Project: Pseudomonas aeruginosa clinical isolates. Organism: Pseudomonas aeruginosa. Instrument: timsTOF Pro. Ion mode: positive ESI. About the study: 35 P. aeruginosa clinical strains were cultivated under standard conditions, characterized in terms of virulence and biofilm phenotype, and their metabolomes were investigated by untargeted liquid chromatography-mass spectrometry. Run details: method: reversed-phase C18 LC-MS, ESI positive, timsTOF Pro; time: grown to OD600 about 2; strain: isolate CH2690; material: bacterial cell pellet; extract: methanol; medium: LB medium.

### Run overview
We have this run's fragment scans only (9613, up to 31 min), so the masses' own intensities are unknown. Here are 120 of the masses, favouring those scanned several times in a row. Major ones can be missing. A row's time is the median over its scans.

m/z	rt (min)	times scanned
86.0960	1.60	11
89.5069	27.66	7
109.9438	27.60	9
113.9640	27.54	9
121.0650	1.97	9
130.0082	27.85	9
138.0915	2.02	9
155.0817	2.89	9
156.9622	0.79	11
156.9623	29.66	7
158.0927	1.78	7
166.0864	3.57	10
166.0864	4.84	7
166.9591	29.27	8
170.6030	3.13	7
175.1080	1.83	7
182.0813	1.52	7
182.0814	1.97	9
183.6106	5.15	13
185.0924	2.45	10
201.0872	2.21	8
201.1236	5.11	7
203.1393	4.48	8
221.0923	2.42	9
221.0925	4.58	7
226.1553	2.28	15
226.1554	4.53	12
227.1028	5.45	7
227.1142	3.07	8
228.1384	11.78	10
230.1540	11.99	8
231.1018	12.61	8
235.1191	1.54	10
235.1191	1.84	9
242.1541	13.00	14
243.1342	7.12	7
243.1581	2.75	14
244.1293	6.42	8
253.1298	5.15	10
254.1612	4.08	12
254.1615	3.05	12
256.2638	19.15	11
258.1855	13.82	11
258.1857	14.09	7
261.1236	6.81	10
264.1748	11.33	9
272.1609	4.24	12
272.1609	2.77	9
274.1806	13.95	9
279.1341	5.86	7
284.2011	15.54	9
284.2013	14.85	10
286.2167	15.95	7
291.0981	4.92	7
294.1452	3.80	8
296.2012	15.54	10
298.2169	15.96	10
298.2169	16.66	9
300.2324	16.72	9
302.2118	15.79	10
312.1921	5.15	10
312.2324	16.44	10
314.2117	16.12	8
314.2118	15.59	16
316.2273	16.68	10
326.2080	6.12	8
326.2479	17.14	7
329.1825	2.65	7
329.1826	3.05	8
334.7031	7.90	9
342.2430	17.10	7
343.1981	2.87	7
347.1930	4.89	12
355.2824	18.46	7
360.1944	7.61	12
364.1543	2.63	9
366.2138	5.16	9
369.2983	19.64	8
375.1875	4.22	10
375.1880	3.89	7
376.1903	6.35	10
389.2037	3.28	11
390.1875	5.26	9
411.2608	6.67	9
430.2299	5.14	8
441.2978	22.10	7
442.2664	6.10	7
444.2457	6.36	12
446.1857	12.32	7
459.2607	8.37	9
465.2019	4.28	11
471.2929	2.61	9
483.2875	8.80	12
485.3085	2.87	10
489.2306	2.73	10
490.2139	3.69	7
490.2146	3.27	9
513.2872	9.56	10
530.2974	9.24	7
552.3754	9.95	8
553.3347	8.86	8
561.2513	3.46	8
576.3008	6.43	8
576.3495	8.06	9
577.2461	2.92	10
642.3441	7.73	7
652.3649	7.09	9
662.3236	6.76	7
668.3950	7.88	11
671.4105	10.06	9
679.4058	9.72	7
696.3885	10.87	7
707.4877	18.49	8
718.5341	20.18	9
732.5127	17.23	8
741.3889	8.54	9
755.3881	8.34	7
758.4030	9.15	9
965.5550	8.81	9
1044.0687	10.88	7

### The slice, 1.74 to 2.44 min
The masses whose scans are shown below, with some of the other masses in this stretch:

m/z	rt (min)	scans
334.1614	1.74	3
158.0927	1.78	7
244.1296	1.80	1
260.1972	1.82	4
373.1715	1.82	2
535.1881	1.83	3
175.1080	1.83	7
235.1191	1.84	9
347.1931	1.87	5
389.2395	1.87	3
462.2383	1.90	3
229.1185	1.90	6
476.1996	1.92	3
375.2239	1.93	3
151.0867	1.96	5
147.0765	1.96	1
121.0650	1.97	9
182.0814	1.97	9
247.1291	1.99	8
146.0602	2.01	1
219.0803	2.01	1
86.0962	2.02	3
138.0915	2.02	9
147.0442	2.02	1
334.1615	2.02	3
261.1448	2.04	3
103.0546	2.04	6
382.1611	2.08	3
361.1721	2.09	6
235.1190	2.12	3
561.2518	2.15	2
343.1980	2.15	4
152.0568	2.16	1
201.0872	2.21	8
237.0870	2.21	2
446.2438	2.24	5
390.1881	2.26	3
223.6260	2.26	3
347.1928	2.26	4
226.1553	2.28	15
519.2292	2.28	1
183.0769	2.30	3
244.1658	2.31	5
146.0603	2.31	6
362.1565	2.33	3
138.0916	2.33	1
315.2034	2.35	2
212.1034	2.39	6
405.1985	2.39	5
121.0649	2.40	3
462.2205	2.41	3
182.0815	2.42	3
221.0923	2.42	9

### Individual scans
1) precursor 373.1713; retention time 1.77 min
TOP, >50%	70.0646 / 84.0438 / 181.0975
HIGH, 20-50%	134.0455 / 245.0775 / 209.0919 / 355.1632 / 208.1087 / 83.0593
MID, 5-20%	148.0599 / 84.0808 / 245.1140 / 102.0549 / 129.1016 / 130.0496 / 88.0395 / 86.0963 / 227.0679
Tentatively Gln-Pro-Glu, NC(=O)CCC(N)C(=O)N1CCCC1C(=O)NC(CCC(=O)O)C(=O)O or a related isomer (C15H24N4O7, [M+H]+). (p = 0.51).
Annotated peaks: 70.0646 C4H8N+; 84.0438 C4H6NO+; 84.0808 C5H10N+; 86.0963 C5H12N+; 88.0395 C3H6NO2+; 102.0549 C4H8NO2+; 129.1016 C6H13N2O+; 130.0496 C5H8NO3+; 134.0455 C4H8NO4+; 148.0599 C5H10NO4+; 181.0975 C9H13N2O2+ (loss of C6H12N2O5); 208.1087 C10H14N3O2+ (loss of C5H11NO5); 209.0919 C10H13N2O3+ (loss of C5H12N2O4); 245.0775 C9H13N2O6+ (loss of C6H12N2O); 245.1140 C10H17N2O5+ (loss of C5H8N2O2)
Possible structures for C15H24N4O7 [M+H]+ (probability): Gln-Pro-Glu, NC(=O)CCC(N)C(=O)N1CCCC1C(=O)NC(CCC(=O)O)C(=O)O: 0.37; something else: 0.63

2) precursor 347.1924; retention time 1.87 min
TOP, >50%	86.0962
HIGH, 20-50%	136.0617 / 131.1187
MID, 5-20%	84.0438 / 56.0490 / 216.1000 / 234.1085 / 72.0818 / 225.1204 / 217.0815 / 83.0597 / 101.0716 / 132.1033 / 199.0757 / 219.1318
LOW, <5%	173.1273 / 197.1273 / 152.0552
Tentatively Leu-Gln-Ser, CC(C)CC(N)C(=O)NC(CCC(N)=O)C(=O)NC(CO)C(=O)O or a related isomer (C14H26N4O6, [M+H]+). (p = 0.50).
Annotated peaks: 56.0490 C3H6N+; 72.0818 C4H10N+; 83.0597 C4H7N2+; 84.0438 C4H6NO+; 86.0962 C5H12N+; 101.0716 C4H9N2O+; 131.1187 C6H15N2O+; 152.0552 C4H10NO5+ (loss of C10H17N3O); 217.0815 C8H13N2O5+ (loss of C6H14N2O); 225.1204 C6H17N4O5+ (loss of C8H10O); 234.1085 C8H16N3O5+ (loss of C6H11NO)
Possible structures for C14H26N4O6 [M+H]+ (probability): Leu-Gln-Ser, CC(C)CC(N)C(=O)NC(CCC(N)=O)C(=O)NC(CO)C(=O)O: 0.36; Ile-Gln-Ser, CCC(C)C(N)C(=O)NC(CCC(N)=O)C(=O)NC(CO)C(=O)O: 0.09; something else: 0.55

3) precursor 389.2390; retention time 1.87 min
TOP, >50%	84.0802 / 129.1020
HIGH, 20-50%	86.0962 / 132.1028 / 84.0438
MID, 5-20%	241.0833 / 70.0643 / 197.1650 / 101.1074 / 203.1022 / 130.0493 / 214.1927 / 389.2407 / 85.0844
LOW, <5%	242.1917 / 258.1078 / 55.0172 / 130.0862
Tentatively Lys-Ile-Glu, CCC(C)C(NC(=O)C(N)CCCCN)C(=O)NC(CCC(=O)O)C(=O)O or a related isomer (C17H32N4O6, [M+H]+). (p = 0.51). Class: Polypeptides.
Annotated peaks: 70.0643 C4H8N+; 84.0438 C4H6NO+; 84.0802 C5H10N+; 86.0962 C5H12N+; 101.1074 C5H13N2+; 129.1020 C6H13N2O+; 130.0493 C5H8NO3+; 132.1028 C6H14NO2+; 197.1650 C11H21N2O+ (loss of C6H12N2O5); 203.1022 C8H15N2O4+ (loss of C9H18N2O2); 258.1078 C10H16N3O5+ (loss of C7H17NO); 389.2407 precursor
Possible structures for C17H32N4O6 [M+H]+ (probability): Lys-Ile-Glu, CCC(C)C(NC(=O)C(N)CCCCN)C(=O)NC(CCC(=O)O)C(=O)O: 0.29; Lys-Leu-Glu, CC(C)CC(NC(=O)C(N)CCCCN)C(=O)NC(CCC(=O)O)C(=O)O: 0.09; something else: 0.62

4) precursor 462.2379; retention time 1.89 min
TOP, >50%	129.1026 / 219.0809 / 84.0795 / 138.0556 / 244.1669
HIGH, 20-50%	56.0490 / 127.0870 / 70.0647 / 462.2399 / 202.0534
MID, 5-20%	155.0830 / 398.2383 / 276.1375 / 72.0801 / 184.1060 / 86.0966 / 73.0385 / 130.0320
Low-mass fragments fit 138.0556 C7H8NO2+, 129.1026 C6H13N2O+, 127.0870 C6H11N2O+, 86.0966 C5H12N+, 70.0647 C4H8N+, 56.0490 C3H6N+. Formula: undetermined. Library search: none.

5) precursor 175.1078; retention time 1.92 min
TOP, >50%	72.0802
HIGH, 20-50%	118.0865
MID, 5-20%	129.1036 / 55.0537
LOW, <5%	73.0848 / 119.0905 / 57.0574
Tentatively Gly-Val, CC(C)C(NC(=O)CN)C(=O)O or a related isomer (C7H14N2O3, [M+H]+). (p = 0.56). Class: Carboxylic acids and derivatives.
Annotated peaks: 55.0537 C4H7+ (loss of C3H8N2O3); 72.0802 C4H10N+ (loss of C3H5NO3); 118.0865 C5H12NO2+ (loss of C2H3NO)

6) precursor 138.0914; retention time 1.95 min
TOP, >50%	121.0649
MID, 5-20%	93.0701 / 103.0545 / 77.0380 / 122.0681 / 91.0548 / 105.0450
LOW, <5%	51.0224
Level 2: Tyramine | C8H11NO | [M+H]+ | c1cc(O)ccc1CCN The isomer Phenylethanolamine (NCC(O)c1ccccc1) fits about as well.
Annotated peaks: 51.0224 C4H3+ (loss of C4H9NO); 77.0380 C6H5+ (loss of C2H7NO); 91.0548 C7H7+ (loss of CH5NO); 93.0701 C7H9+ (loss of CH3NO); 103.0545 C8H7+ (loss of H2O + NH3); 121.0649 C8H9O+ (loss of NH3)

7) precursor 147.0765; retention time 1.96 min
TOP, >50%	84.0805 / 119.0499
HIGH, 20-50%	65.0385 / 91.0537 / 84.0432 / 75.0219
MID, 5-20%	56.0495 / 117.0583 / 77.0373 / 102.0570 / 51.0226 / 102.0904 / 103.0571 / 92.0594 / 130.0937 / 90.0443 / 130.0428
Likely formula C5H10N2O3 ([M+H]+, ion C5H11N2O3+).

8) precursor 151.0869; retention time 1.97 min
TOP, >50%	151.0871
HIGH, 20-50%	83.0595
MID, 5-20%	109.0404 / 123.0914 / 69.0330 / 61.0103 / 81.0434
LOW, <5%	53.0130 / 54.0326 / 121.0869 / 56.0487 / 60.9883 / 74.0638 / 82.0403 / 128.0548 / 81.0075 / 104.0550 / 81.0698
Composition C8H11N2O+; not identified further. (p = 0.99).
Annotated peaks: 53.0130 C2HN2+ (loss of C6H10O); 56.0487 C3H6N+ (loss of C5H5NO); 69.0330 C4H5O+ (loss of C4H6N2); 81.0075 C3HN2O+ (loss of C5H10); 81.0698 C6H9+ (loss of C2H2N2O); 83.0595 C4H7N2+ (loss of C4H4O); 109.0404 C5H5N2O+ (loss of C3H6); 123.0914 C7H11N2+ (loss of CO); 151.0871 precursor

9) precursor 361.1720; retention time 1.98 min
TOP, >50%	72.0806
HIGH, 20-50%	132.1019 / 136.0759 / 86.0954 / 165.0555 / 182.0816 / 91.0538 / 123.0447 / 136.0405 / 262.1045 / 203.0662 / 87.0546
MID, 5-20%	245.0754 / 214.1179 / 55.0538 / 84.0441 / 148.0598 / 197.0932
Tentatively Val-Asn-Glu, CC(C)C(N)C(=O)NC(CC(N)=O)C(=O)NC(CCC(=O)O)C(=O)O or a related isomer (C14H24N4O7, [M+H]+). (p = 0.52).
Annotated peaks: 55.0538 C4H7+; 72.0806 C4H10N+; 84.0441 C4H6NO+; 87.0546 C3H7N2O+; 91.0538 C7H7+; 123.0447 C7H7O2+; 132.1019 C6H14NO2+; 136.0759 C8H10NO+; 148.0598 C5H10NO4+; 165.0555 C9H9O3+ (loss of C5H16N4O4); 182.0816 C9H12NO3+ (loss of C5H13N3O4); 197.0932 C9H13N2O3+ (loss of C5H12N2O4); 203.0662 C7H11N2O5+ (loss of C7H14N2O2); 214.1179 C9H16N3O3+ (loss of C5H9NO4); 262.1045 C9H16N3O6+ (loss of C5H9NO)
Possible structures for C14H24N4O7 [M+H]+ (probability): Val-Asn-Glu, CC(C)C(N)C(=O)NC(CC(N)=O)C(=O)NC(CCC(=O)O)C(=O)O: 0.42; something else: 0.58

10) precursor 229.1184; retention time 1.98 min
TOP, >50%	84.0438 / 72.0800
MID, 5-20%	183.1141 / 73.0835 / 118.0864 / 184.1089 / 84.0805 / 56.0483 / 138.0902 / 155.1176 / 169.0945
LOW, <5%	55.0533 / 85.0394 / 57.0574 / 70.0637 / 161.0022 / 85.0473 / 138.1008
Composition C10H17N2O4+; not identified further. A better scan would help confirm this. (p = 0.98).
Annotated peaks: 55.0533 C4H7+ (loss of C6H10N2O4); 72.0800 C4H10N+ (loss of C6H7NO4); 84.0438 C4H6NO+ (loss of C6H11NO3); 84.0805 C5H10N+ (loss of C5H7NO4); 85.0394 C3H5N2O+ (loss of C7H12O3); 118.0864 C5H12NO2+ (loss of C5H5NO2); 155.1176 C8H15N2O+ (loss of C2H2O3)
Possible structures (probability): Pyroglutamylvaline, CC(C)C(NC(=O)C1CCC(=O)N1)C(=O)O as [M+H]+: 0.15; H-glu-val-oh, CC(C)C(NC(=O)C(N)CCC(=O)O)C(=O)O as [M+H-H2O]+: 0.06; something else: 0.79

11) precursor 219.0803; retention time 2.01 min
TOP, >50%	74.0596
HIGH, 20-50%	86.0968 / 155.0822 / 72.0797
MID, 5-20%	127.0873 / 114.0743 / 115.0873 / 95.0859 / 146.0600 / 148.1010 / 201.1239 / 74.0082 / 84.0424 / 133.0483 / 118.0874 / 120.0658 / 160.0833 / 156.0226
Likely formula C8H14N2O3S ([M+H]+, ion C8H15N2O3S+). A better scan would help confirm this. (p = 0.73).
Annotated peaks: 74.0596 C3H8NO+ (loss of C5H7NO2S); 86.0968 C5H12N+ (loss of C3H3NO3S); 95.0859 C7H11+ (loss of CH4N2O3S); 115.0873 C5H11N2O+ (loss of C3H4O2S); 120.0658 C4H10NO3+ (loss of C4H5NS); 127.0873 C6H11N2O+ (loss of C2H4O2S); 155.0822 C7H11N2O2+ (loss of CH4OS)

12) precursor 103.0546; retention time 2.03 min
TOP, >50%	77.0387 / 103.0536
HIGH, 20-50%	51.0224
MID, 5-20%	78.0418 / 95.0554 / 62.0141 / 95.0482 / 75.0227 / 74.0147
Composition C8H7+; not identified further. Possibly formed in the source. (p = 0.99).
Annotated peaks: 51.0224 C4H3+ (loss of C4H4); 77.0387 C6H5+ (loss of C2H2); 103.0536 precursor

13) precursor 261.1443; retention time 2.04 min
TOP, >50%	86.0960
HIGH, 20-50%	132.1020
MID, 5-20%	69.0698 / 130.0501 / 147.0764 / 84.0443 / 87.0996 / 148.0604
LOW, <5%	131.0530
Formula C11H20N2O5, ion [M+H]+. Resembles Leu-Glu (C(CC(NC(=O)C(N)CC(C)C)C(=O)O)C(=O)O) but not peak for peak; possibly an isomer. The isomer Isoleucylglutamate (CCC(C)C(N)C(=O)NC(CCC(=O)O)C(=O)O) fits about as well.
Annotated peaks: 69.0698 C5H9+ (loss of C6H12N2O5); 84.0443 C4H6NO+ (loss of C7H15NO4); 86.0960 C5H12N+ (loss of C6H9NO5); 130.0501 C5H8NO3+ (loss of C6H13NO2); 147.0764 C5H11N2O3+ (loss of C6H10O2); 148.0604 C5H10NO4+ (loss of C6H11NO)

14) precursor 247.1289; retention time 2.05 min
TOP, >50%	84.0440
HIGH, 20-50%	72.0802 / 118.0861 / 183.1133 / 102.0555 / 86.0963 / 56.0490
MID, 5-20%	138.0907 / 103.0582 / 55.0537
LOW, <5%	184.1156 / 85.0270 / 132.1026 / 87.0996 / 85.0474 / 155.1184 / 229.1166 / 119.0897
Tentatively H-glu-val-oh, CC(C)C(NC(=O)C(N)CCC(=O)O)C(=O)O or a related isomer (C10H18N2O5, [M+H]+). (p = 0.63).
Annotated peaks: 55.0537 C4H7+ (loss of C6H12N2O5); 56.0490 C3H6N+ (loss of C7H13NO5); 72.0802 C4H10N+ (loss of C6H9NO5); 84.0440 C4H6NO+ (loss of C6H13NO4); 86.0963 C5H12N+ (loss of C5H7NO5); 102.0555 C4H8NO2+ (loss of C6H11NO3); 118.0861 C5H12NO2+ (loss of C5H7NO3); 138.0907 C8H12NO+ (loss of C2H7NO4); 183.1133 C9H15N2O2+ (loss of CH2O2 + H2O)

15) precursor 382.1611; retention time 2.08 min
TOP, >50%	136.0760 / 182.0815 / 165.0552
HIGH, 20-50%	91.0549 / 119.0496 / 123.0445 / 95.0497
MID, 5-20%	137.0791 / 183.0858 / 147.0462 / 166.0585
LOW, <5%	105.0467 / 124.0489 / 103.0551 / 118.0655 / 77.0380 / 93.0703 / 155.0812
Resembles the [M+H]+ spectrum of Glutamyltyrosine (NC(CCC(=O)NC(Cc1ccc(O)cc1)C(=O)O)C(=O)O, m/z 311.1238); the precursor differs by +C3H5NO. That gives C17H23N3O7 ([M+H]+). The scaffold is a hypothesis.
Annotated peaks: 91.0549 C7H7+; 93.0703 C7H9+; 95.0497 C6H7O+; 119.0496 C8H7O+; 123.0445 C7H7O2+; 136.0760 C8H10NO+; 155.0812 C7H11N2O2+; 165.0552 C9H9O3+; 182.0815 C9H12NO3+

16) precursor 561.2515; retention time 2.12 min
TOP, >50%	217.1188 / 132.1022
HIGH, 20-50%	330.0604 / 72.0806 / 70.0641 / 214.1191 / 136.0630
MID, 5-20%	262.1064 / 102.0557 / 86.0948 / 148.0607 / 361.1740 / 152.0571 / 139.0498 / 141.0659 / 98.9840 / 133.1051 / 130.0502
Low-mass fragments fit 148.0607 C5H10NO4+, 141.0659 C6H9N2O2+, 139.0498 C6H7N2O2+, 132.1022 C6H14NO2+, 130.0502 C5H8NO3+, 102.0557 C4H8NO2+, 72.0806 C4H10N+. Formula: undetermined. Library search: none.

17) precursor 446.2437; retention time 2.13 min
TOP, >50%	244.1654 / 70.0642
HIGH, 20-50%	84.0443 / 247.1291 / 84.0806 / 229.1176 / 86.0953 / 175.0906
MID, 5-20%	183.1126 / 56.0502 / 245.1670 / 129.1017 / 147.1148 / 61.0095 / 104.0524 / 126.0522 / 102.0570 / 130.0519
Likely formula C19H35N5O5S ([M+H]+, ion C19H36N5O5S+). A better scan would help confirm this. (p = 0.93).
Annotated peaks: 56.0502 C3H6N+; 84.0443 C4H6NO+; 84.0806 C5H10N+; 104.0524 C4H10NS+; 129.1017 C6H13N2O+; 130.0519 C8H6N2+•; 175.0906 C7H15N2OS+; 183.1126 C9H15N2O2+; 229.1176 C10H17N2O4+; 244.1654 C11H22N3O3+; 247.1291 C10H19N2O5+ (loss of C9H17N3S)
Possible structures for C19H35N5O5S [M+H]+ (probability): CSCCC(N)C(=O)NC(C)C(=O)N1CCCC1C(=O)NC(CCCCN)C(=O)O (in silico): 0.21; something else: 0.79

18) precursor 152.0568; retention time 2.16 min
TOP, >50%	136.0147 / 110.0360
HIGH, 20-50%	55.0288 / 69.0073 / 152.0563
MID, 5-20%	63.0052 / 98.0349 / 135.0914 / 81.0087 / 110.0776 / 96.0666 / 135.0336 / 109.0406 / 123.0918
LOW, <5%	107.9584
Composition C5H6N5O+; not identified further.

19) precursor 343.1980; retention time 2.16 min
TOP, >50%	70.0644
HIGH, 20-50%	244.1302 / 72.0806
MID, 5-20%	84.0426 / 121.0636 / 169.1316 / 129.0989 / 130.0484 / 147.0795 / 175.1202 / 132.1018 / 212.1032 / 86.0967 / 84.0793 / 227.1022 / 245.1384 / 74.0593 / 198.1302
Tentatively Val-Pro-Gln, CC(C)C(N)C(=O)N1CCCC1C(=O)NC(CCC(N)=O)C(=O)O or a related isomer (C15H26N4O5, [M+H]+). (p = 0.54). Class: Carboxylic acids and derivatives.
Annotated peaks: 70.0644 C4H8N+; 72.0806 C4H10N+; 74.0593 C3H8NO+; 86.0967 C5H12N+; 121.0636 C6H7N3+•; 132.1018 C6H14NO2+; 212.1032 C9H14N3O3+ (loss of C6H13NO2); 227.1022 C10H15N2O4+ (loss of C5H12N2O); 244.1302 C10H18N3O4+ (loss of C5H9NO); 245.1384 C12H21O5+ (loss of C3H6N4)

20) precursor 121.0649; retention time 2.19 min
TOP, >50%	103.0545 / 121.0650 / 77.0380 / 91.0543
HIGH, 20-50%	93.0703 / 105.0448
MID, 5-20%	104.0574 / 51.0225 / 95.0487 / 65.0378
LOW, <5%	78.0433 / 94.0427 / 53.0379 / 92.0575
This mass peaks at the same time as that of scan 6, and together they fit one molecule, C8H11NO, as [M+H]+ there and [M+H-NH3]+ here. The ion is then C8H9O+.
Annotated peaks: 51.0225 C4H3+ (loss of C4H6O); 65.0378 C5H5+ (loss of C3H4O); 77.0380 C6H5+ (loss of C2H4O); 91.0543 C7H7+ (loss of CH2O); 93.0703 C7H9+ (loss of CO); 95.0487 C6H7O+ (loss of C2H2); 103.0545 C8H7+ (loss of H2O); 121.0650 precursor

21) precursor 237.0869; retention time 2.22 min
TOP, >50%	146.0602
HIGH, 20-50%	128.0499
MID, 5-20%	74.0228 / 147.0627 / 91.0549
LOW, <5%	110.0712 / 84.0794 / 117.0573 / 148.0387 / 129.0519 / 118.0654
Likely formula C11H12N2O4 ([M+H]+, ion C11H13N2O4+). (p = 0.99).
Annotated peaks: 74.0228 C2H4NO2+ (loss of C9H9NO2); 91.0549 C7H7+ (loss of C4H6N2O4); 128.0499 C9H6N+ (loss of C2H7NO4); 146.0602 C9H8NO+ (loss of C2H5NO3)
Possible structures for C11H12N2O4 [M+H]+ (probability): 3-(3-hydroxy-2-oxo-2,3-dihydro-1H-indol-3-yl)-alanine, NC(CC1(O)C(=O)Nc2ccccc21)C(=O)O: 0.29; O=C(O)C1CC2c3ccccc3N(O)C2(O)N1: 0.09; O=C(O)C1CC2(O)c3cccc(O)c3NC2N1: 0.05; 2-amino-3-[(3S)-3-hydroperoxyindol-3-yl]propanoic acid, NC(CC1(OO)C=Nc2ccccc21)C(=O)O: 0.05; 2-amino-3-(1-hydroxy-2-oxo-3H-indol-3-yl)propanoic acid, NC(CC1C(=O)N(O)c2ccccc21)C(=O)O: 0.05; something else: 0.47

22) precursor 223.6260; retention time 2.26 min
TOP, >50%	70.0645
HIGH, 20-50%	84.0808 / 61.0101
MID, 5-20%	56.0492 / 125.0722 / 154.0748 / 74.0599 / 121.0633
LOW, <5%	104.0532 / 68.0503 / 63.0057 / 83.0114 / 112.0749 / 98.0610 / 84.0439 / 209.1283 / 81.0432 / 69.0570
Formula: undetermined. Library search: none.

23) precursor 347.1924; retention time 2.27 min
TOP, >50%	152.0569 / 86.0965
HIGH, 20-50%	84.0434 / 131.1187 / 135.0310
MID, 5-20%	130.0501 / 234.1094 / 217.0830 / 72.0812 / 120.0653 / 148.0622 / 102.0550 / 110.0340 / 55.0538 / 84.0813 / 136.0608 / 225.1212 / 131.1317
Likely formula C14H26N4O6 ([M+H]+, ion C14H27N4O6+). (p = 0.89).
Annotated peaks: 55.0538 C4H7+; 72.0812 C4H10N+; 84.0813 C5H10N+; 86.0965 C5H12N+; 102.0550 C4H8NO2+; 110.0340 C4H4N3O+; 120.0653 C4H10NO3+; 130.0501 C5H8NO3+; 131.1187 C6H15N2O+; 135.0310 C5H3N4O+; 136.0608 C4H10NO4+; 217.0830 C8H13N2O5+ (loss of C6H14N2O); 234.1094 C8H16N3O5+ (loss of C6H11NO)
Possible structures for C14H26N4O6 [M+H]+ (probability): Ile-Ser-Gln, CCC(C)C(N)C(=O)NC(CO)C(=O)NC(CCC(N)=O)C(=O)O: 0.15; something else: 0.85

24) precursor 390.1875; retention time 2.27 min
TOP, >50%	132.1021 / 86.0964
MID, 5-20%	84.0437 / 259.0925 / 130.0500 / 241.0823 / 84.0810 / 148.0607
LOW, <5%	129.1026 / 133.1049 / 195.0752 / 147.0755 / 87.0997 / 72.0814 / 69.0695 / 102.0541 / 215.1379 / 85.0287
Likely formula C16H27N3O8 ([M+H]+, ion C16H28N3O8+). (p = 0.99).
Annotated peaks: 84.0437 C4H6NO+; 84.0810 C5H10N+; 86.0964 C5H12N+; 129.1026 C6H13N2O+; 130.0500 C5H8NO3+; 132.1021 C6H14NO2+; 148.0607 C5H10NO4+; 241.0823 C10H13N2O5+ (loss of C6H15NO3); 259.0925 C10H15N2O6+ (loss of C6H13NO2)
Possible structures for C16H27N3O8 [M+H]+ (probability): Glu-Glu-Ile, CCC(C)C(NC(=O)C(CCC(=O)O)NC(=O)C(N)CCC(=O)O)C(=O)O: 0.30; Glu-Glu-Leu, CC(C)CC(NC(=O)C(CCC(=O)O)NC(=O)C(N)CCC(=O)O)C(=O)O: 0.10; Glu-Ile-Glu, CCC(C)C(NC(=O)C(N)CCC(=O)O)C(=O)NC(CCC(=O)O)C(=O)O: 0.03; something else: 0.57

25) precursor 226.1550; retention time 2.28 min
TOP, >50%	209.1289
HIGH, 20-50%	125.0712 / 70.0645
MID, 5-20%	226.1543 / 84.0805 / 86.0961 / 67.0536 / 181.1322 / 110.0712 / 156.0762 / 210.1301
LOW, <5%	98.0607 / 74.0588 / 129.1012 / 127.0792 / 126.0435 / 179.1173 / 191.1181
Composition C11H20N3O2+; not identified further. (p = 0.99). Class: Carboxylic acids and derivatives.
Annotated peaks: 67.0536 C5H7+ (loss of C6H13N3O2); 70.0645 C4H8N+ (loss of C7H12N2O2); 84.0805 C5H10N+ (loss of C6H10N2O2); 86.0961 C5H12N+ (loss of C6H8N2O2); 98.0607 C5H8NO+ (loss of C6H12N2O); 110.0712 C5H8N3+ (loss of C6H12O2); 125.0712 C6H9N2O+ (loss of C5H11NO); 156.0762 C6H10N3O2+ (loss of C5H10); 209.1289 C11H17N2O2+ (loss of NH3); 226.1543 precursor

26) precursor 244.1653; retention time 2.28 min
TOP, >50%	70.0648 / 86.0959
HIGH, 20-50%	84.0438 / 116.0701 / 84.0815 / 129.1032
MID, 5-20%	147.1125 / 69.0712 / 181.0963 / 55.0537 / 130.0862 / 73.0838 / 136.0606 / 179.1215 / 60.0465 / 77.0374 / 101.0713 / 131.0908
Ion formula probably C11H22N3O3+. Possibly formed in the source. (p = 0.60).
Annotated peaks: 55.0537 C4H7+ (loss of C7H15N3O3); 70.0648 C4H8N+ (loss of C7H14N2O3); 84.0438 C4H6NO+ (loss of C7H16N2O2); 84.0815 C5H10N+ (loss of C6H12N2O3); 86.0959 C5H12N+ (loss of C6H10N2O3); 101.0713 C4H9N2O+ (loss of C7H13NO2); 116.0701 C5H10NO2+ (loss of C6H12N2O); 129.1032 C6H13N2O+ (loss of C5H9NO2); 130.0862 C6H12NO2+ (loss of C5H10N2O); 147.1125 C6H15N2O2+ (loss of C5H7NO)

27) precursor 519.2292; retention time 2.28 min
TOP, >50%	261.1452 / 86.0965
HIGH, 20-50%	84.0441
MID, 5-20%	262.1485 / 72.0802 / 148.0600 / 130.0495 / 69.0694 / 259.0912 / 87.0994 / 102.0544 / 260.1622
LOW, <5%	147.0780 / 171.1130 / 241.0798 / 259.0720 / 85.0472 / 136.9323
Low-mass fragments fit 130.0495 C5H8NO3+, 102.0544 C4H8NO2+, 86.0965 C5H12N+, 84.0441 C4H6NO+, 72.0802 C4H10N+, 69.0694 C5H9+. Formula: undetermined. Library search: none.

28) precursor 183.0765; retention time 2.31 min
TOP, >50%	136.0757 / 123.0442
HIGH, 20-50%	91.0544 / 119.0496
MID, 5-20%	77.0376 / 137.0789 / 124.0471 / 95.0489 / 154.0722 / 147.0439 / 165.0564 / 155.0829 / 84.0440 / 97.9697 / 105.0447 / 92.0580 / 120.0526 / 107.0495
Likely formula C8H10N2O3 ([M+H]+, ion C8H11N2O3+).

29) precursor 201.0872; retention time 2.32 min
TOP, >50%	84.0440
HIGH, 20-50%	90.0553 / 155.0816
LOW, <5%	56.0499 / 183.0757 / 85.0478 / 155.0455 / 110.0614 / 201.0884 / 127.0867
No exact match. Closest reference: Pyroglutamylglycine, O=C(O)CNC(=O)C1CCC(=O)N1 ([M+H]+ 187.0713), shifted by +14.0157 (+CH2). Likely C8H12N2O4, observed as [M+H]+. Probably one more CH2 (methylated form or homolog); the site is not known. Treat the relationship as a lead only.
Annotated peaks: 56.0499 C3H6N+ (loss of C5H7NO4); 84.0440 C4H6NO+ (loss of C4H7NO3); 90.0553 C3H8NO2+ (loss of C5H5NO2); 127.0867 C6H11N2O+ (loss of C2H2O3); 155.0816 C7H11N2O2+ (loss of CH2O2); 183.0757 C8H11N2O3+ (loss of H2O); 201.0884 precursor

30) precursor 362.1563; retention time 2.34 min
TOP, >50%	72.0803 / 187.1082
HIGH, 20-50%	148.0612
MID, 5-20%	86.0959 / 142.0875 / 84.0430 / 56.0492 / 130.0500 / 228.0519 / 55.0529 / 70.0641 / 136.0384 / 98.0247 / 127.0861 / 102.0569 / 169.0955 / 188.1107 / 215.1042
Tentatively Asp-Val-Glu, CC(C)C(NC(=O)C(N)CC(=O)O)C(=O)NC(CCC(=O)O)C(=O)O or a related isomer (C14H23N3O8, [M+H]+). (p = 0.52).
Annotated peaks: 56.0492 C3H6N+; 72.0803 C4H10N+; 86.0959 C5H12N+; 98.0247 C4H4NO2+; 127.0861 C6H11N2O+; 130.0500 C5H8NO3+; 148.0612 C5H10NO4+; 187.1082 C8H15N2O3+ (loss of C6H9NO5)
Possible structures for C14H23N3O8 [M+H]+ (probability): Asp-Val-Glu, CC(C)C(NC(=O)C(N)CC(=O)O)C(=O)NC(CCC(=O)O)C(=O)O: 0.42; Val-Asp-Glu, CC(C)C(N)C(=O)NC(CC(=O)O)C(=O)NC(CCC(=O)O)C(=O)O: 0.07; something else: 0.51

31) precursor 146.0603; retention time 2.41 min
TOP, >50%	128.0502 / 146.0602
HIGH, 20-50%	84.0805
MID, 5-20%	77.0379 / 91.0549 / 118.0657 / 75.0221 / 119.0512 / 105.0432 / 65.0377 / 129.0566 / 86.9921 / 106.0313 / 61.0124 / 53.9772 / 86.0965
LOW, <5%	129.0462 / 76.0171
Composition C9H8NO+; not identified further. A better scan would help confirm this. (p = 0.97).
Annotated peaks: 65.0377 C5H5+ (loss of C4H3NO); 77.0379 C6H5+ (loss of C3H3NO); 91.0549 C7H7+ (loss of C2HNO); 118.0657 C8H8N+ (loss of CO); 128.0502 C9H6N+ (loss of H2O); 146.0602 precursor

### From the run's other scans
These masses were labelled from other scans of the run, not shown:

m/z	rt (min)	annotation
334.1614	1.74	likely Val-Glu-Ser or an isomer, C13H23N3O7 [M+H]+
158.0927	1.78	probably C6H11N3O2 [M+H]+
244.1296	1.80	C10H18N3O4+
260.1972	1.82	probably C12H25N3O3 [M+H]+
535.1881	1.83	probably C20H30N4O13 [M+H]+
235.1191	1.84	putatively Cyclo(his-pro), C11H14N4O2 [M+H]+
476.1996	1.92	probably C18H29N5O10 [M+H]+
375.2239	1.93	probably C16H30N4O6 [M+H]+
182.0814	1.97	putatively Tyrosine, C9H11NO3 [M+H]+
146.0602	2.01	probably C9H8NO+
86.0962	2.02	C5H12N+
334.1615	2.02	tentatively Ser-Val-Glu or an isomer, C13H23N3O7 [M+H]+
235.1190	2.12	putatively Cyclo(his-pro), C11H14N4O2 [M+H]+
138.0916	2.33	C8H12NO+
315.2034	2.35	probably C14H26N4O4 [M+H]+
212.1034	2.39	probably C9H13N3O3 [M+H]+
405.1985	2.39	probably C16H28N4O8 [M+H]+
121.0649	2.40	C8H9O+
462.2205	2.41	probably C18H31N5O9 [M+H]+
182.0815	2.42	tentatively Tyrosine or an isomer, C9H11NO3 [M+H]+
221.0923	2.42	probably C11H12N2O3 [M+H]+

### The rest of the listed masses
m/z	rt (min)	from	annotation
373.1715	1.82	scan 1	tentatively Gln-Pro-Glu or an isomer, C15H24N4O7 [M+H]+
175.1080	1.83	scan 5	tentatively Gly-Val or an isomer, C7H14N2O3 [M+H]+
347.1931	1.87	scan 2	tentatively Leu-Gln-Ser or an isomer, C14H26N4O6 [M+H]+
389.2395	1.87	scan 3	tentatively Lys-Ile-Glu or an isomer, C17H32N4O6 [M+H]+
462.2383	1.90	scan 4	no label
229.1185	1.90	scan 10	probably C10H17N2O4+
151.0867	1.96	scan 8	C8H11N2O+
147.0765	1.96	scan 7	probably C5H10N2O3 [M+H]+
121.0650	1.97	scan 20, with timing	probably [M+H-NH3]+ of the molecule that gives 138.0915 (putatively Tyramine or an isomer)
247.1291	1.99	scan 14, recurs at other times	tentatively H-glu-val-oh or an isomer, C10H18N2O5 [M+H]+ (perhaps background, or a peak's tail)
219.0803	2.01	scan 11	probably C8H14N2O3S [M+H]+
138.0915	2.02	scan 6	putatively Tyramine or an isomer, C8H11NO [M+H]+
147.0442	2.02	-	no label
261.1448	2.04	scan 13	tentatively Leu-Glu or an isomer, C11H20N2O5 [M+H]+
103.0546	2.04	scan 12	C8H7+
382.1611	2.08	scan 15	probably C17H23N3O7 [M+H]+
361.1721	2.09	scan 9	tentatively Val-Asn-Glu or an isomer, C14H24N4O7 [M+H]+
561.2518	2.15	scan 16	no label
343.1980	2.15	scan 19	tentatively Val-Pro-Gln or an isomer, C15H26N4O5 [M+H]+
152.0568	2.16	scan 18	probably C5H6N5O+
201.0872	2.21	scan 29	probably C8H12N2O4 [M+H]+
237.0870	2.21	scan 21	probably C11H12N2O4 [M+H]+
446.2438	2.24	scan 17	probably C19H35N5O5S [M+H]+
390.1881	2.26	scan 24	probably C16H27N3O8 [M+H]+
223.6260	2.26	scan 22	no label
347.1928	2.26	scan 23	probably C14H26N4O6 [M+H]+
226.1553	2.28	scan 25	C11H20N3O2+
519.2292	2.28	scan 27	no label
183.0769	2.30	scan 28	probably C8H10N2O3 [M+H]+
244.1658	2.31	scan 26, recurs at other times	tentatively C11H22N3O3+ (perhaps background, or a peak's tail)
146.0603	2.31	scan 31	probably C9H8NO+
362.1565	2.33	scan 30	tentatively Asp-Val-Glu or an isomer, C14H23N3O8 [M+H]+

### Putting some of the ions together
- At 2.02 min, 2 masses probably come from one molecule, putatively Tyramine or an isomer (C8H11NO): 138.0915 [M+H]+ and 121.0650 [M+H-NH3]+.